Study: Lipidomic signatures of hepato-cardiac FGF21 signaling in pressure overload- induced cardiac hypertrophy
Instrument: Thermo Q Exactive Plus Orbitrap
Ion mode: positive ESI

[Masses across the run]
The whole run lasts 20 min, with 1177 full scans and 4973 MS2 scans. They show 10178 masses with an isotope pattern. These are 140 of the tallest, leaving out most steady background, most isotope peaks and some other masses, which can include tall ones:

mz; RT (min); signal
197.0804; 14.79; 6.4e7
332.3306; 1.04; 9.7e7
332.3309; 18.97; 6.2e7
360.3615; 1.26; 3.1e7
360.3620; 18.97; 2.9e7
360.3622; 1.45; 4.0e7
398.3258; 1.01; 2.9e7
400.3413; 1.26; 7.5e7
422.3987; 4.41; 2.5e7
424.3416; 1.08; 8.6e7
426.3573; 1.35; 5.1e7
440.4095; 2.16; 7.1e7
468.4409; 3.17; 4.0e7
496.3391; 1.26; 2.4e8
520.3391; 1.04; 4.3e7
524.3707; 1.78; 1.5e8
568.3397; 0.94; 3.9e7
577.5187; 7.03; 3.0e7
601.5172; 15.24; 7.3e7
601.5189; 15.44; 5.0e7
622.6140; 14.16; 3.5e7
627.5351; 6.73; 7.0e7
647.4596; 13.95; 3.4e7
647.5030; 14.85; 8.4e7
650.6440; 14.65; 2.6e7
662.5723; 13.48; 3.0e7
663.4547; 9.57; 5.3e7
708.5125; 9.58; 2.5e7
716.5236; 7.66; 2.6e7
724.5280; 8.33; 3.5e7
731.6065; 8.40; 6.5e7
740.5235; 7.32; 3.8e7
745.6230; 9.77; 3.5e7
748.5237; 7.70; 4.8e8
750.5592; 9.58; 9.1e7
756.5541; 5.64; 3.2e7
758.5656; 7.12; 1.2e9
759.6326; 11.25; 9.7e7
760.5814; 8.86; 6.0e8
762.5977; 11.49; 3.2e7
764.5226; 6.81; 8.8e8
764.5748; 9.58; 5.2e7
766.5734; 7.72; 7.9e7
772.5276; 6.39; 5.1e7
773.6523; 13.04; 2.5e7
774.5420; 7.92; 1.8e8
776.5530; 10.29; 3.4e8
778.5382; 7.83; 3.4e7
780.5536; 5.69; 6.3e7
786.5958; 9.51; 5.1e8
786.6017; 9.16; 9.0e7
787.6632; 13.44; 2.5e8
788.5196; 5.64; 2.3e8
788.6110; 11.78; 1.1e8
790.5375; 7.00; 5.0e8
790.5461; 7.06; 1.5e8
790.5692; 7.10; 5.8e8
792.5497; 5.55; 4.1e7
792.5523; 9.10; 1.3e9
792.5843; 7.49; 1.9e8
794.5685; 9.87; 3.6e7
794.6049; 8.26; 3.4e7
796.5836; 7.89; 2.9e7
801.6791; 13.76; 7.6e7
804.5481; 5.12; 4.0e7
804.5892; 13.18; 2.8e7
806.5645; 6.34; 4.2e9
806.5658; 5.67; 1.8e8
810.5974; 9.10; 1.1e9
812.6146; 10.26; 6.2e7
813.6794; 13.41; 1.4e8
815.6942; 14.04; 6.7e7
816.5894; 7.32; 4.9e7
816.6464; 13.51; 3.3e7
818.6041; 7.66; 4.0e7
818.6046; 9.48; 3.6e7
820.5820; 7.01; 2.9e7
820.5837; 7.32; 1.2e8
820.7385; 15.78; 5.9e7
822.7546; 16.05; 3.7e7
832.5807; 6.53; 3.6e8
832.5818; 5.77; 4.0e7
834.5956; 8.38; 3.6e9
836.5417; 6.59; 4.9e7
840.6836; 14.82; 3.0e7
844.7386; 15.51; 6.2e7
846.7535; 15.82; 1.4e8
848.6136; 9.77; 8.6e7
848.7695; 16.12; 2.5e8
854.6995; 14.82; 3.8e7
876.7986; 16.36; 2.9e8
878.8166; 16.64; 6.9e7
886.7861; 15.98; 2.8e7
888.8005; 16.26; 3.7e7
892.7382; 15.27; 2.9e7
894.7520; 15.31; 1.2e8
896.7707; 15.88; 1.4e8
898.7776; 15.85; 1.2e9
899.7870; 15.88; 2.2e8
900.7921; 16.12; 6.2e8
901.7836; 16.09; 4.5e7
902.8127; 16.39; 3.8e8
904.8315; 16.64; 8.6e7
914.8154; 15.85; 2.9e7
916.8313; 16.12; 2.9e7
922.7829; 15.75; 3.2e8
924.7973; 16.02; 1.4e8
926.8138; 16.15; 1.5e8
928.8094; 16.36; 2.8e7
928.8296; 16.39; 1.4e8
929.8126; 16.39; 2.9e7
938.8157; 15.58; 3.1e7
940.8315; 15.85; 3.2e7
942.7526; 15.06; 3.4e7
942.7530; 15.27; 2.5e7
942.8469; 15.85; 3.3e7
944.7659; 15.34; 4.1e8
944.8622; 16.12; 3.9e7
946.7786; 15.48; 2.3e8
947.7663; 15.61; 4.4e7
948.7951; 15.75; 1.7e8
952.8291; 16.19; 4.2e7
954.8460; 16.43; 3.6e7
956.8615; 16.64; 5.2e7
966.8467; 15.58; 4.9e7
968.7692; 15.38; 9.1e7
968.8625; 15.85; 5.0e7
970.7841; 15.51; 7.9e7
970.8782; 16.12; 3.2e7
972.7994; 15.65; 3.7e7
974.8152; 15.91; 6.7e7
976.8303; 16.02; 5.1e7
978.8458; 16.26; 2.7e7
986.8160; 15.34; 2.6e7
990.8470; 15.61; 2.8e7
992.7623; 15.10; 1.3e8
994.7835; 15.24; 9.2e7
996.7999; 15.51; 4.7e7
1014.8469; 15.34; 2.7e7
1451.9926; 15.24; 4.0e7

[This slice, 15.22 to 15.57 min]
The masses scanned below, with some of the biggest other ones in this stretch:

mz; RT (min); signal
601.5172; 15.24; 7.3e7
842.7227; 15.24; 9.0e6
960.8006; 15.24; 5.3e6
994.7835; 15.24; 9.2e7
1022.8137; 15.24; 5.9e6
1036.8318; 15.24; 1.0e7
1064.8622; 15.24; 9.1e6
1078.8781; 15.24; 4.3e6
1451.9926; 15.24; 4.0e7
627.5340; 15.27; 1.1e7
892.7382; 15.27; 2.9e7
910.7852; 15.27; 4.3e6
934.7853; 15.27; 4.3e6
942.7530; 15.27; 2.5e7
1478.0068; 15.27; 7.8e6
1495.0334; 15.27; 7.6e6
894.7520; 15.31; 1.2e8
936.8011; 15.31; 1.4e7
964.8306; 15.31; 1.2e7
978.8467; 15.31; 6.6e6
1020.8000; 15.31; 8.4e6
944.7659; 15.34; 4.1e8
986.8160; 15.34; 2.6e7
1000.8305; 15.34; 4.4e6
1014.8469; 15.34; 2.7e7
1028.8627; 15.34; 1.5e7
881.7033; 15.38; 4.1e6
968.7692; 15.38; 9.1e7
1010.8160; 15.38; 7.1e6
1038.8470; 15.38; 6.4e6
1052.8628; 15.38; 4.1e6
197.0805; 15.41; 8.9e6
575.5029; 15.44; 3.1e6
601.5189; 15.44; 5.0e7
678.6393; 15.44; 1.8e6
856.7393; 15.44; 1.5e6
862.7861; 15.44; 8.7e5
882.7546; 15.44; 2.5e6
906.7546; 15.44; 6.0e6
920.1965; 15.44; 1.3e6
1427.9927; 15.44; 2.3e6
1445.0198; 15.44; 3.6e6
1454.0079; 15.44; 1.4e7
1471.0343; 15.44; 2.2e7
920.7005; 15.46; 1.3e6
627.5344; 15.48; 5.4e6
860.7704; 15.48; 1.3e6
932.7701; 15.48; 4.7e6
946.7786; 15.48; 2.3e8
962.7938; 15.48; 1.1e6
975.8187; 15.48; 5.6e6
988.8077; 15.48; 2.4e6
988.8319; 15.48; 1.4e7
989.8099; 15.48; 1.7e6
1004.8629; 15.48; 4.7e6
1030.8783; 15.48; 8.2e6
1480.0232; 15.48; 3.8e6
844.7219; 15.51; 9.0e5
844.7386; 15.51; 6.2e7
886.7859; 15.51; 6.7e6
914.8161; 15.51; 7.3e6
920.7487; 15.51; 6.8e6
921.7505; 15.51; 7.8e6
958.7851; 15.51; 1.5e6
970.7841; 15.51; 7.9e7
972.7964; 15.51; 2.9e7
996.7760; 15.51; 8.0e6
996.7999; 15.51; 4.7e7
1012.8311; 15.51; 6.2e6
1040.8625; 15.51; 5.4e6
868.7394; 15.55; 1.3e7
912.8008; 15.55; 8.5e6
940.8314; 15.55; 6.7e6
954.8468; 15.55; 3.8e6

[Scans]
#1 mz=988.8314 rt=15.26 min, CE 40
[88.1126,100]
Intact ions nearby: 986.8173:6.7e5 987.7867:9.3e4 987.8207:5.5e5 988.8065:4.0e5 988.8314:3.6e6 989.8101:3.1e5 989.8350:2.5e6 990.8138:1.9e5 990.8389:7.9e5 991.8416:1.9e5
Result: Tentative composition C64H110NO6+. This scan alone may not settle the call. (p = 0.76).
Peak assignments: 88.1126 C5H14N+

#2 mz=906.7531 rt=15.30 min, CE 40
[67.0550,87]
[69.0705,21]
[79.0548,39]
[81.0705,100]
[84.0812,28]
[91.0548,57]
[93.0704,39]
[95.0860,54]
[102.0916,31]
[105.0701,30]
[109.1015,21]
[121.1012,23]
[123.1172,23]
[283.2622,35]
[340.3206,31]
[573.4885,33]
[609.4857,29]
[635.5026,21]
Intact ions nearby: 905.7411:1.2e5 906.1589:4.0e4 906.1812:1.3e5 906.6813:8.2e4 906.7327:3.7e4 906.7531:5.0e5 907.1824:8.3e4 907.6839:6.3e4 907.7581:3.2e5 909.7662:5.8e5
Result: Ion formula C58H100NO6+; adduct and structure open. (p = 0.98). Likely class: Glycerolipids.
Peak assignments: 635.5026 C42H67O4+ | 573.4885 C37H65O4+ | 340.3206 C21H42NO2+ | 123.1172 C9H15+ | 121.1012 C9H13+ | 109.1015 C8H13+ | 105.0701 C8H9+ | 95.0860 C7H11+ | 93.0704 C7H9+ | 91.0548 C7H7+ | 81.0705 C6H9+ | 79.0548 C6H7+ | 69.0705 C5H9+ | 67.0550 C5H7+

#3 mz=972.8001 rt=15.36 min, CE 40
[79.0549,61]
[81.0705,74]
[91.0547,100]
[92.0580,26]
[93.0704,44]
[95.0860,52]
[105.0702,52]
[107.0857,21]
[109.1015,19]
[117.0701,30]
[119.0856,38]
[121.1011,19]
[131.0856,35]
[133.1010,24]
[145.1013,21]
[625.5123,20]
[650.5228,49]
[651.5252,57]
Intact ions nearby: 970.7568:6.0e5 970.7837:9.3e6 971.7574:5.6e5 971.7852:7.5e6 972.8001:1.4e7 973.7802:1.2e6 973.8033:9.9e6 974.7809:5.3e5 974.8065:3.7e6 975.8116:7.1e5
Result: Ion formula C61H107NNaO6+; adduct and structure open. Another ion of the same compound would help confirm this. (p = 0.91).
Peak assignments: 650.5228 C41H71NaO4+• | 625.5123 C40H67NO4+• | 145.1013 C11H13+ | 133.1010 C10H13+ | 131.0856 C10H11+ | 121.1011 C9H13+ | 119.0856 C9H11+ | 117.0701 C9H9+ | 109.1015 C8H13+ | 107.0857 C8H11+ | 105.0702 C8H9+ | 95.0860 C7H11+ | 93.0704 C7H9+ | 91.0547 C7H7+ | 81.0705 C6H9+ | 79.0549 C6H7+

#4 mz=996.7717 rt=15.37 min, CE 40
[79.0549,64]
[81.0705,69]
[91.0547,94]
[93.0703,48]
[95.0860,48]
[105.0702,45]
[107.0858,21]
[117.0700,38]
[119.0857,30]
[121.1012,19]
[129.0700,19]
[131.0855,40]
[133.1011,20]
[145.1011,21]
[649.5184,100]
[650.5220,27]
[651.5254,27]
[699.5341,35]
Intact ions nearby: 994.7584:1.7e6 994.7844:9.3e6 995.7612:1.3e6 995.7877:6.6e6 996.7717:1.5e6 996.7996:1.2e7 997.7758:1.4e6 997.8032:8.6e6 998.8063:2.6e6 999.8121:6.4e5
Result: By mass alone: 145.1011 C11H13+, 133.1011 C10H13+, 131.0855 C10H11+, 129.0700 C10H9+, 121.1012 C9H13+, 119.0857 C9H11+, 117.0700 C9H9+, 107.0858 C8H11+, 105.0702 C8H9+, 95.0860 C7H11+, 93.0703 C7H9+, 91.0547 C7H7+, 81.0705 C6H9+, 79.0549 C6H7+. Often a marker: 91.0547 (benzyl or tropylium); isomers are possible. No confident formula. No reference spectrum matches. The spectrum may be mixed.

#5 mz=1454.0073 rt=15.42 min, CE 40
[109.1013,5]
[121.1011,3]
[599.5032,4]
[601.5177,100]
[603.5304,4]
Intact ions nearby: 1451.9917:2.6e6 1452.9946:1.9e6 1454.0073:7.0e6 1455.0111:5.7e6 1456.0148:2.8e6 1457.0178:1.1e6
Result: Tentative composition C81H147O17P2+. Some main peaks are unassigned, so the spectrum may be mixed.

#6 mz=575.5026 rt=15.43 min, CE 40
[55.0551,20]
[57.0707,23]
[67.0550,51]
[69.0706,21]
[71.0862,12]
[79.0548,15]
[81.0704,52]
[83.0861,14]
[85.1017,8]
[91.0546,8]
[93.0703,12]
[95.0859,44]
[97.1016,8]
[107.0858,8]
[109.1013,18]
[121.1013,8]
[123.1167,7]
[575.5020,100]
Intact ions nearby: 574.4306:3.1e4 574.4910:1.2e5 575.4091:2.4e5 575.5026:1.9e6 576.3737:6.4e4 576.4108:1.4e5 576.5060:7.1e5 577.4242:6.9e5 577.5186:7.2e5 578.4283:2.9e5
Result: Ion formula C37H67O4+; adduct and structure open. (p = 1.00).
Peak assignments: 575.5020 precursor | 123.1167 C9H15+ | 121.1013 C9H13+ | 109.1013 C8H13+ | 107.0858 C8H11+ | 97.1016 C7H13+ | 95.0859 C7H11+ | 93.0703 C7H9+ | 91.0546 C7H7+ | 85.1017 C6H13+ | 83.0861 C6H11+ | 81.0704 C6H9+ | 79.0548 C6H7+ | 71.0862 C5H11+ | 69.0706 C5H9+ | 67.0550 C5H7+ | 57.0707 C4H9+ | 55.0551 C4H7+

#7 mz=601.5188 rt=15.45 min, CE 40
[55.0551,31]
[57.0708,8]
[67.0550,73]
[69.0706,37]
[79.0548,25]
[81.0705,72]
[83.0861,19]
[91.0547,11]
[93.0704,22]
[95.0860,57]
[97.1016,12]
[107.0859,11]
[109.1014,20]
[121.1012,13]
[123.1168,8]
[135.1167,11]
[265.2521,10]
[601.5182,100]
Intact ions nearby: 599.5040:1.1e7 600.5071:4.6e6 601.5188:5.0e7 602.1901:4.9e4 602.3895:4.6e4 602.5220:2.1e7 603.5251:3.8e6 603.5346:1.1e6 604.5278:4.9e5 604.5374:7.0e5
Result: Ion C39H69O4+, likely [M+H-H2O]+ of C39H70O5; structure open. (p = 0.91). Likely class: Glycerolipids.
Peak assignments: 601.5182 precursor | 265.2521 C18H33O+ | 135.1167 C10H15+ | 123.1168 C9H15+ | 121.1012 C9H13+ | 109.1014 C8H13+ | 107.0859 C8H11+ | 97.1016 C7H13+ | 95.0860 C7H11+ | 93.0704 C7H9+ | 91.0547 C7H7+ | 83.0861 C6H11+ | 81.0705 C6H9+ | 79.0548 C6H7+ | 69.0706 C5H9+ | 67.0550 C5H7+ | 57.0708 C4H9+ | 55.0551 C4H7+

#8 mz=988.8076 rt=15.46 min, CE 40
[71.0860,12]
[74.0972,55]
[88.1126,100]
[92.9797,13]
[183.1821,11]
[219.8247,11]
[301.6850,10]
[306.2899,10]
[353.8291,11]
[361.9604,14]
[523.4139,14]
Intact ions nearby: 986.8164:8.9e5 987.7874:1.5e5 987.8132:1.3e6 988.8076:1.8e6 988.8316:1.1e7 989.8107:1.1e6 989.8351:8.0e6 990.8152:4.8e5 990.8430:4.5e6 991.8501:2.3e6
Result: By mass alone: 88.1126 C5H14N+, 74.0972 C4H12N+, 71.0860 C5H11+. No confident formula. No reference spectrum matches. The spectrum may be mixed.

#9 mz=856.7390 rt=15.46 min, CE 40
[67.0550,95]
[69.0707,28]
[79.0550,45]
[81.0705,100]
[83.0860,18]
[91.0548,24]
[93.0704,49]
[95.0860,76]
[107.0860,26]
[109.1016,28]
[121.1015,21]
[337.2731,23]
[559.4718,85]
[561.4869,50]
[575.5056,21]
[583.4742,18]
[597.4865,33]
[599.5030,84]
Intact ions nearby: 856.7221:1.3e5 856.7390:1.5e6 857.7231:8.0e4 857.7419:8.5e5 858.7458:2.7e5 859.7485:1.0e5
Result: Level 3: TG 51:5 | C54H94O6 | [M+NH4]+. Only the total of carbons and double bonds is known.
Peak assignments: 599.5030 C39H67O4+ | 597.4865 C39H65O4+ | 583.4742 C38H63O4+ | 575.5056 C37H67O4+ | 561.4869 C36H65O4+ | 559.4718 C36H63O4+ | 337.2731 C21H37O3+ | 121.1015 C9H13+ | 109.1016 C8H13+ | 107.0860 C8H11+ | 95.0860 C7H11+ | 93.0704 C7H9+ | 91.0548 C7H7+ | 83.0860 C6H11+ | 81.0705 C6H9+ | 79.0550 C6H7+ | 69.0707 C5H9+ | 67.0550 C5H7+

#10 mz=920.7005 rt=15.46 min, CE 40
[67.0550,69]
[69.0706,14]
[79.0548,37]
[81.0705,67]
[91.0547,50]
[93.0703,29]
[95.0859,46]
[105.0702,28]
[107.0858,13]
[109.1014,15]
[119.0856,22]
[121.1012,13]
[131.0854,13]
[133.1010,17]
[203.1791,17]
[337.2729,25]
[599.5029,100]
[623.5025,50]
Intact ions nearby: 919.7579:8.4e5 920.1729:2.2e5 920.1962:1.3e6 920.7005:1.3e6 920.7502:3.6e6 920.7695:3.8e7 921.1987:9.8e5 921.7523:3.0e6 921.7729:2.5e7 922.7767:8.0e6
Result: By mass alone: 133.1010 C10H13+, 131.0854 C10H11+, 121.1012 C9H13+, 119.0856 C9H11+, 109.1014 C8H13+, 107.0858 C8H11+, 105.0702 C8H9+, 95.0859 C7H11+, 93.0703 C7H9+, 91.0547 C7H7+, 81.0705 C6H9+, 79.0548 C6H7+, 69.0706 C5H9+, 67.0550 C5H7+. Often a marker: 91.0547 (benzyl or tropylium); isomers are possible. No confident formula. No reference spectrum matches. The spectrum may be mixed.

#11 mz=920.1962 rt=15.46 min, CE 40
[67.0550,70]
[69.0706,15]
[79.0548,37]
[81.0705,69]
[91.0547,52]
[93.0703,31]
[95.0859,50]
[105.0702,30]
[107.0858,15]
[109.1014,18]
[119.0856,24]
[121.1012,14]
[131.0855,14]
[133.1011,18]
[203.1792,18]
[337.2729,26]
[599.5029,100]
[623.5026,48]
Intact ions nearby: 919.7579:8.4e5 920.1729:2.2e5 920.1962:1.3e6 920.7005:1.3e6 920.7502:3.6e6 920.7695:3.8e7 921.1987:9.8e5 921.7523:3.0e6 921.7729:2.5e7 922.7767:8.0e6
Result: By mass alone: 133.1011 C10H13+, 131.0855 C10H11+, 121.1012 C9H13+, 119.0856 C9H11+, 109.1014 C8H13+, 107.0858 C8H11+, 105.0702 C8H9+, 95.0859 C7H11+, 93.0703 C7H9+, 91.0547 C7H7+, 81.0705 C6H9+, 79.0548 C6H7+, 69.0706 C5H9+, 67.0550 C5H7+. Often a marker: 91.0547 (benzyl or tropylium); isomers are possible. No confident formula. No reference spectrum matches.

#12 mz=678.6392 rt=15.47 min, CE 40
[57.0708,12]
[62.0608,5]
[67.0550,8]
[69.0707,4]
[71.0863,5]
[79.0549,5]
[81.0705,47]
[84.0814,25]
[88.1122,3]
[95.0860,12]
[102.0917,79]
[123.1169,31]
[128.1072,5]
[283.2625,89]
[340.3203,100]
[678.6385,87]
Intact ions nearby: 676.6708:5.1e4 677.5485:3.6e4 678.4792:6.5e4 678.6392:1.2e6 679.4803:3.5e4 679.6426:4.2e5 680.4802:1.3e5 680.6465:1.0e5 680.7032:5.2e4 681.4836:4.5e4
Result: Tentative formulas, best first: C43H84NO4+, score 0.86. If C43H84NO4+: peaks explained: 340.3203 C21H42NO2+, 283.2625 C18H35O2+, 123.1169 C9H15+, 95.0860 C7H11+, 81.0705 C6H9+, 79.0549 C6H7+, 71.0863 C5H11+, 67.0550 C5H7+, 57.0708 C4H9+. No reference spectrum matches.

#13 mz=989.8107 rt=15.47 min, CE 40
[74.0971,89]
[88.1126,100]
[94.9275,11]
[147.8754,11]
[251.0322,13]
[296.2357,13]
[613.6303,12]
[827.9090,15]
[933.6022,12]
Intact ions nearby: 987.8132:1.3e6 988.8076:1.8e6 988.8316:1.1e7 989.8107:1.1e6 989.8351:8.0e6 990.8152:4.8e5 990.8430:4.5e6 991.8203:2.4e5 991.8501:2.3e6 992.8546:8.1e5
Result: By mass alone: 88.1126 C5H14N+, 74.0971 C4H12N+. No confident formula. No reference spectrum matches. The spectrum may be mixed.

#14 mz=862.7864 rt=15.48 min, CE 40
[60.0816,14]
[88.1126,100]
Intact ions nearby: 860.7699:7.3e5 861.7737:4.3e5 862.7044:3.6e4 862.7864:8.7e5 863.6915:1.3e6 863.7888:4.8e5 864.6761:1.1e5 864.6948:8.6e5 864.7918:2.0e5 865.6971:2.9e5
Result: Tentative composition C54H104NO6+. (p = 0.83)

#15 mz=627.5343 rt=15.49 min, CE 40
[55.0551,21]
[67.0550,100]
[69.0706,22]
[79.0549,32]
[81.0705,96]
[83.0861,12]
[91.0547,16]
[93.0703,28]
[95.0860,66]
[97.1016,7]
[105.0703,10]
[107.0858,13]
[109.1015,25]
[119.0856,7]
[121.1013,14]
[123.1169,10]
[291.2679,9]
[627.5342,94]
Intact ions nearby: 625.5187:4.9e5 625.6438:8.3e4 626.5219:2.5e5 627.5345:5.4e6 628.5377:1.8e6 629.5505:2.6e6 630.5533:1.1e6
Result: Ion C41H71O4+, likely [M+H-H2O]+ of C41H72O5; structure open. (p = 0.87). Likely class: Glycerolipids.
Peak assignments: 627.5342 precursor | 291.2679 C20H35O+ | 123.1169 C9H15+ | 121.1013 C9H13+ | 119.0856 C9H11+ | 109.1015 C8H13+ | 107.0858 C8H11+ | 105.0703 C8H9+ | 97.1016 C7H13+ | 95.0860 C7H11+ | 93.0703 C7H9+ | 91.0547 C7H7+ | 83.0861 C6H11+ | 81.0705 C6H9+ | 79.0549 C6H7+ | 69.0706 C5H9+ | 67.0550 C5H7+ | 55.0551 C4H7+

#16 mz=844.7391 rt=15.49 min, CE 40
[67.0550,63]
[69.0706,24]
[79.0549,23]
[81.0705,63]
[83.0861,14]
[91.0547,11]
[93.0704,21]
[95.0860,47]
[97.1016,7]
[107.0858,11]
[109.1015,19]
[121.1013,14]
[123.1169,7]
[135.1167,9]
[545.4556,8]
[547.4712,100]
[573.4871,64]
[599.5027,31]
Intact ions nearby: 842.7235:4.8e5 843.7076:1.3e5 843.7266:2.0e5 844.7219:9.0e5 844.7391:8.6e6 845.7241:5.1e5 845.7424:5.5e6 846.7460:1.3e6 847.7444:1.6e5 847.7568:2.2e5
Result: Lipid: TG 50:4 (C53H94O6, [M+NH4]+). Sum composition; the individual chains are not resolved.
Peak assignments: 599.5027 C39H67O4+ | 573.4871 C37H65O4+ | 547.4712 C35H63O4+ | 545.4556 C35H61O4+ | 135.1167 C10H15+ | 123.1169 C9H15+ | 121.1013 C9H13+ | 109.1015 C8H13+ | 107.0858 C8H11+ | 97.1016 C7H13+ | 95.0860 C7H11+ | 93.0704 C7H9+ | 91.0547 C7H7+ | 83.0861 C6H11+ | 81.0705 C6H9+ | 79.0549 C6H7+ | 69.0706 C5H9+ | 67.0550 C5H7+

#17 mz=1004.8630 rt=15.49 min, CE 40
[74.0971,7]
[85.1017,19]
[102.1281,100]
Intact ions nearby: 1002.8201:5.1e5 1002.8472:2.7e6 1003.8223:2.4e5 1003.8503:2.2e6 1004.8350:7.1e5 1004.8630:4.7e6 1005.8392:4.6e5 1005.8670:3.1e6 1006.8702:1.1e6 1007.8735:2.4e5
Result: Tentative composition C65H114NO6+. (p = 0.80). Likely class: Glycerolipids.
Peak assignments: 85.1017 C6H13+

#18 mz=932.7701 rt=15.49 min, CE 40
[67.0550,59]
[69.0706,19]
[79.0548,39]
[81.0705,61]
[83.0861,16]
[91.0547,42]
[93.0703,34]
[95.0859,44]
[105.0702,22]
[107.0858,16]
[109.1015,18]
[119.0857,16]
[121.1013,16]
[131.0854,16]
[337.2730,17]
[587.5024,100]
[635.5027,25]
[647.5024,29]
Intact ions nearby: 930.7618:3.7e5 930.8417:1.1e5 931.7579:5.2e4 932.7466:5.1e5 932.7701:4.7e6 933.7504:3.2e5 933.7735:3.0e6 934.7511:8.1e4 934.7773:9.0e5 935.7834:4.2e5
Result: triacylglycerol; TG 57:9; C60H98O6; [M+NH4]+. Sum composition; the individual chains are not resolved.
Peak assignments: 647.5024 C43H67O4+ | 635.5027 C42H67O4+ | 587.5024 C38H67O4+ | 337.2730 C21H37O3+ | 131.0854 C10H11+ | 121.1013 C9H13+ | 119.0857 C9H11+ | 109.1015 C8H13+ | 107.0858 C8H11+ | 105.0702 C8H9+ | 95.0859 C7H11+ | 93.0703 C7H9+ | 91.0547 C7H7+ | 83.0861 C6H11+ | 81.0705 C6H9+ | 79.0548 C6H7+ | 69.0706 C5H9+ | 67.0550 C5H7+

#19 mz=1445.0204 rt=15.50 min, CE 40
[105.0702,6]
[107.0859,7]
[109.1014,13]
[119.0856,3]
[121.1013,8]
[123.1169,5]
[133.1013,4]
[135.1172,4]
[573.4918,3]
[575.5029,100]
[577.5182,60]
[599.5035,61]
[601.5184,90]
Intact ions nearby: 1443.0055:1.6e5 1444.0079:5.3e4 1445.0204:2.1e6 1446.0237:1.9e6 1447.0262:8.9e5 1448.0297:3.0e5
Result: Tentative composition C79H148NO17P2+. Some main peaks are unassigned, so the spectrum may be mixed.

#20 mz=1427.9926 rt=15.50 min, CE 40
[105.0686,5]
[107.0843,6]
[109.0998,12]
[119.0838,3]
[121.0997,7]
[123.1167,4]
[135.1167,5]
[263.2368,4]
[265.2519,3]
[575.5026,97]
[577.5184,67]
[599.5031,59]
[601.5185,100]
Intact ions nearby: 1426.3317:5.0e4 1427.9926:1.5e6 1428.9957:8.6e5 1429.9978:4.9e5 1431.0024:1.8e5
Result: Ion formula C79H145O17P2+; adduct and structure open. Some main peaks are unassigned, so the spectrum may be mixed.

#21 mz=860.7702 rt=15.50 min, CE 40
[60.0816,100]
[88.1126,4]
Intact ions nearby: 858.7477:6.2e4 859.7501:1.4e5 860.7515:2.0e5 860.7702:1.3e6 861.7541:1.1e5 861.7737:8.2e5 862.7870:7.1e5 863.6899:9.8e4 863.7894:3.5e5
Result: Tentative composition C54H102NO6+. (p = 0.87)

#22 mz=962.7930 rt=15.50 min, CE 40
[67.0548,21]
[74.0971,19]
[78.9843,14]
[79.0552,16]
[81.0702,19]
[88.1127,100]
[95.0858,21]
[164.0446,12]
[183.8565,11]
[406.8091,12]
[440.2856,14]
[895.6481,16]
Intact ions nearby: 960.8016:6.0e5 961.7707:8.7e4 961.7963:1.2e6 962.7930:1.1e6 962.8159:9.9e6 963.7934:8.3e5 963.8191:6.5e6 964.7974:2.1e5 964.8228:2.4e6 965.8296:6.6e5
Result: By mass alone: 95.0858 C7H11+, 88.1127 C5H14N+, 81.0702 C6H9+, 79.0552 C6H7+, 74.0971 C4H12N+, 67.0548 C5H7+. No confident formula. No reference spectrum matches. The spectrum may be mixed.

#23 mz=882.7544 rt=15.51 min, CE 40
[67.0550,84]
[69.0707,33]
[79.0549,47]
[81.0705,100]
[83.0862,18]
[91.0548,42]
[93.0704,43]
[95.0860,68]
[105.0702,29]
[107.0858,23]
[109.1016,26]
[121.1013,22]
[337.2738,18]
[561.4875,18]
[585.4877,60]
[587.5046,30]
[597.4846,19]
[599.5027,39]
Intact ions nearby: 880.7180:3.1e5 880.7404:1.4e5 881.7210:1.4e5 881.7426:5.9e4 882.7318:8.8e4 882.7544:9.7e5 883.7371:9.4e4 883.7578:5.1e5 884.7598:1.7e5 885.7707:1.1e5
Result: Tentative composition C56H100NO6+.
Peak assignments: 599.5027 C39H67O4+ | 587.5046 C38H67O4+ | 585.4877 C38H65O4+ | 561.4875 C36H65O4+ | 337.2738 C21H37O3+ | 121.1013 C9H13+ | 109.1016 C8H13+ | 107.0858 C8H11+ | 105.0702 C8H9+ | 95.0860 C7H11+ | 93.0704 C7H9+ | 91.0548 C7H7+ | 83.0862 C6H11+ | 81.0705 C6H9+ | 79.0549 C6H7+ | 69.0707 C5H9+ | 67.0550 C5H7+

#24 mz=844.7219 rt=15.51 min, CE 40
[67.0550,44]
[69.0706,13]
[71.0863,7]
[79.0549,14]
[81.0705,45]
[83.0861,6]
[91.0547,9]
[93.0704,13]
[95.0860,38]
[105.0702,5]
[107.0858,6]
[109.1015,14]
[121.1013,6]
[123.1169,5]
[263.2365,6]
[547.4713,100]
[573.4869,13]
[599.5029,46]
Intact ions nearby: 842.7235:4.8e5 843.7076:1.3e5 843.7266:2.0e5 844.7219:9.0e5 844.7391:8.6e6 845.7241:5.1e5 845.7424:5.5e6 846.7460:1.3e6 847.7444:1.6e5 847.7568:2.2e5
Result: By mass alone: 123.1169 C9H15+, 121.1013 C9H13+, 109.1015 C8H13+, 107.0858 C8H11+, 95.0860 C7H11+, 93.0704 C7H9+, 91.0547 C7H7+, 83.0861 C6H11+, 81.0705 C6H9+, 79.0549 C6H7+, 71.0863 C5H11+, 69.0706 C5H9+, 67.0550 C5H7+. No confident formula. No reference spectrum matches. The spectrum may be mixed.

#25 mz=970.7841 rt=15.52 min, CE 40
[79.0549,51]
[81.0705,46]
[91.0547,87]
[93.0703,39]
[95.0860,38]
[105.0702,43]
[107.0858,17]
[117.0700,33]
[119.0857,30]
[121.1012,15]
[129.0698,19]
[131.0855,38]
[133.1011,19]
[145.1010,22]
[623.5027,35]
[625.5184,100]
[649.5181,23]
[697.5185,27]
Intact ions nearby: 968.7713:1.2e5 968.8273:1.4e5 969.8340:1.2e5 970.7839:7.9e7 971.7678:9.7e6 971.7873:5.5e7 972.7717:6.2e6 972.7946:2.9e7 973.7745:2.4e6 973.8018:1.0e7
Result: [M+NH4]+ of TG 60:11, C63H100O6 (rule-based lipid annotation).
Peak assignments: 697.5185 C47H69O4+ | 649.5181 C43H69O4+ | 625.5184 C41H69O4+ | 623.5027 C41H67O4+ | 145.1010 C11H13+ | 133.1011 C10H13+ | 131.0855 C10H11+ | 129.0698 C10H9+ | 121.1012 C9H13+ | 119.0857 C9H11+ | 117.0700 C9H9+ | 107.0858 C8H11+ | 105.0702 C8H9+ | 95.0860 C7H11+ | 93.0703 C7H9+ | 91.0547 C7H7+ | 81.0705 C6H9+ | 79.0549 C6H7+

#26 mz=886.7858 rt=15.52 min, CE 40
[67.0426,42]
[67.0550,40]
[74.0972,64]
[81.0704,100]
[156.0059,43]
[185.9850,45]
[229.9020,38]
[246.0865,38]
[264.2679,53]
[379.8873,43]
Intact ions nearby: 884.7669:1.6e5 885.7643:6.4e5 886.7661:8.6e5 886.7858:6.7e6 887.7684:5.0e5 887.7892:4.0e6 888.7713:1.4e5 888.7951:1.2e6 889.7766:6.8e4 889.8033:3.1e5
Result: Tentative composition C56H104NO6+. (p = 0.81).
Peak assignments: 264.2679 C18H34N+ | 156.0059 C6H4O5+• | 81.0704 C6H9+ | 67.0550 C5H7+

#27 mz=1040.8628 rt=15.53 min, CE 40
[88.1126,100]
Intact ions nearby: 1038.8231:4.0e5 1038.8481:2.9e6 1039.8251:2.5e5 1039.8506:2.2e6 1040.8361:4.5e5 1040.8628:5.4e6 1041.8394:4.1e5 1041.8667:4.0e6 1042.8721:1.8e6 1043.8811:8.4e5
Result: Tentative composition C68H114NO6+. (p = 0.51)

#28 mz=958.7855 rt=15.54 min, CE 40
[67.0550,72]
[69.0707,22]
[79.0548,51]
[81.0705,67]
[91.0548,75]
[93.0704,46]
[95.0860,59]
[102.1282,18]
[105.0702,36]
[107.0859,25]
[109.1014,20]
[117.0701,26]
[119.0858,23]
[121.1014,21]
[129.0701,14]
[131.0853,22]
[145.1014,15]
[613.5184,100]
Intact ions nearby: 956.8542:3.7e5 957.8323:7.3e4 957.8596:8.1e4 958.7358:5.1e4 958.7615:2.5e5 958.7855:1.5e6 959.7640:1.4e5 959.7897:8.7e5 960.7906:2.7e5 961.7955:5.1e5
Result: Ion C62H104NO6+, likely [M+NH4]+ of C62H100O6; structure open. (p = 0.97).
Peak assignments: 613.5184 C40H69O4+ | 145.1014 C11H13+ | 131.0853 C10H11+ | 129.0701 C10H9+ | 121.1014 C9H13+ | 119.0858 C9H11+ | 117.0701 C9H9+ | 109.1014 C8H13+ | 107.0859 C8H11+ | 105.0702 C8H9+ | 95.0860 C7H11+ | 93.0704 C7H9+ | 91.0548 C7H7+ | 81.0705 C6H9+ | 79.0548 C6H7+ | 69.0707 C5H9+ | 67.0550 C5H7+

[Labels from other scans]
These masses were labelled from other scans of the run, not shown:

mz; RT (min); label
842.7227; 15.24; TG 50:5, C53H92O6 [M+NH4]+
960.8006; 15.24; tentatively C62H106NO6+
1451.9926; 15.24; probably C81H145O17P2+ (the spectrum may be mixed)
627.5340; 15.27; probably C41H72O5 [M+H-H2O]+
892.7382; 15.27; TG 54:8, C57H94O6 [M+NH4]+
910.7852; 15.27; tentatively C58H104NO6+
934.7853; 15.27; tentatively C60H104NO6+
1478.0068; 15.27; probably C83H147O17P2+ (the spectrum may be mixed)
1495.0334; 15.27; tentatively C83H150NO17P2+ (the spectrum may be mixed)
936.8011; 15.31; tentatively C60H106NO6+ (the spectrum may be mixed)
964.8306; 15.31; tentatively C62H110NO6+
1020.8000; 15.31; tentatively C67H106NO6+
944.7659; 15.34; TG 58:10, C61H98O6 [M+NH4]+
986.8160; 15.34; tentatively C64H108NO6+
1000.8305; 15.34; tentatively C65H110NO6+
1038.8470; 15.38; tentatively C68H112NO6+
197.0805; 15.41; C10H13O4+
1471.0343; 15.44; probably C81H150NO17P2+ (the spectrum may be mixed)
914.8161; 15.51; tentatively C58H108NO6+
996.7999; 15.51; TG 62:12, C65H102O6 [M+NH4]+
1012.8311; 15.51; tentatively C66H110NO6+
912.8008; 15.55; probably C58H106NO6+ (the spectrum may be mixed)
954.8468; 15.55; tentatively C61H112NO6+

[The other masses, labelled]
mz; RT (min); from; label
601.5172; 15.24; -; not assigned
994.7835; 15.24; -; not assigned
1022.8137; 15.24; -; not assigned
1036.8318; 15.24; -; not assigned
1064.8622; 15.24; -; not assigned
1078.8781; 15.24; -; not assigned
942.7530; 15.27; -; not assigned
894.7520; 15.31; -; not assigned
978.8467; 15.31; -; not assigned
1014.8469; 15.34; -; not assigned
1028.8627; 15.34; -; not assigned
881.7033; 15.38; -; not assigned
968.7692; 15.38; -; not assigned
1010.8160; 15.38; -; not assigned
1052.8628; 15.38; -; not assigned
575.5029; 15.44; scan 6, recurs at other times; C37H67O4+ (perhaps background, or a peak's tail)
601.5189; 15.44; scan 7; probably C39H70O5 [M+H-H2O]+
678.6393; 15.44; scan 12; not assigned
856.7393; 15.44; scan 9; TG 51:5, C54H94O6 [M+NH4]+
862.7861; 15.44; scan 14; tentatively C54H104NO6+
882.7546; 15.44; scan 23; tentatively C56H100NO6+
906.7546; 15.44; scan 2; C58H100NO6+
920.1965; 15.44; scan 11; not assigned
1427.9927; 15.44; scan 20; probably C79H145O17P2+ (the spectrum may be mixed)
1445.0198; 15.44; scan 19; tentatively C79H148NO17P2+ (the spectrum may be mixed)
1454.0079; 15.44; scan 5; tentatively C81H147O17P2+ (the spectrum may be mixed)
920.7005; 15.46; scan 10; not assigned
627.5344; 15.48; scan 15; probably C41H72O5 [M+H-H2O]+
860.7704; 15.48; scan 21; tentatively C54H102NO6+
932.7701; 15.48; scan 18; TG 57:9, C60H98O6 [M+NH4]+
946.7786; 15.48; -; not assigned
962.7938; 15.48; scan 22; not assigned
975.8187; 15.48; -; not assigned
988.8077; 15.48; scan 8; not assigned
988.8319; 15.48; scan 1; tentatively C64H110NO6+
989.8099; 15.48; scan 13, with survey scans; probably an isotope peak of 988.8077
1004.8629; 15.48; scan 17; tentatively C65H114NO6+
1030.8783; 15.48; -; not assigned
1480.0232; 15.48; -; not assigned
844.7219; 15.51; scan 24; not assigned
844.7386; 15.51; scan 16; TG 50:4, C53H94O6 [M+NH4]+
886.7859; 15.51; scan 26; tentatively C56H104NO6+
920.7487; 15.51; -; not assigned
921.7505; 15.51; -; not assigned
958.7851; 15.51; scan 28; probably C62H100O6 [M+NH4]+
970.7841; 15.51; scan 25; TG 60:11, C63H100O6 [M+NH4]+
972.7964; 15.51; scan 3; probably C61H107NNaO6+
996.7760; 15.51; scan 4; not assigned
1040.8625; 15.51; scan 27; tentatively C68H114NO6+
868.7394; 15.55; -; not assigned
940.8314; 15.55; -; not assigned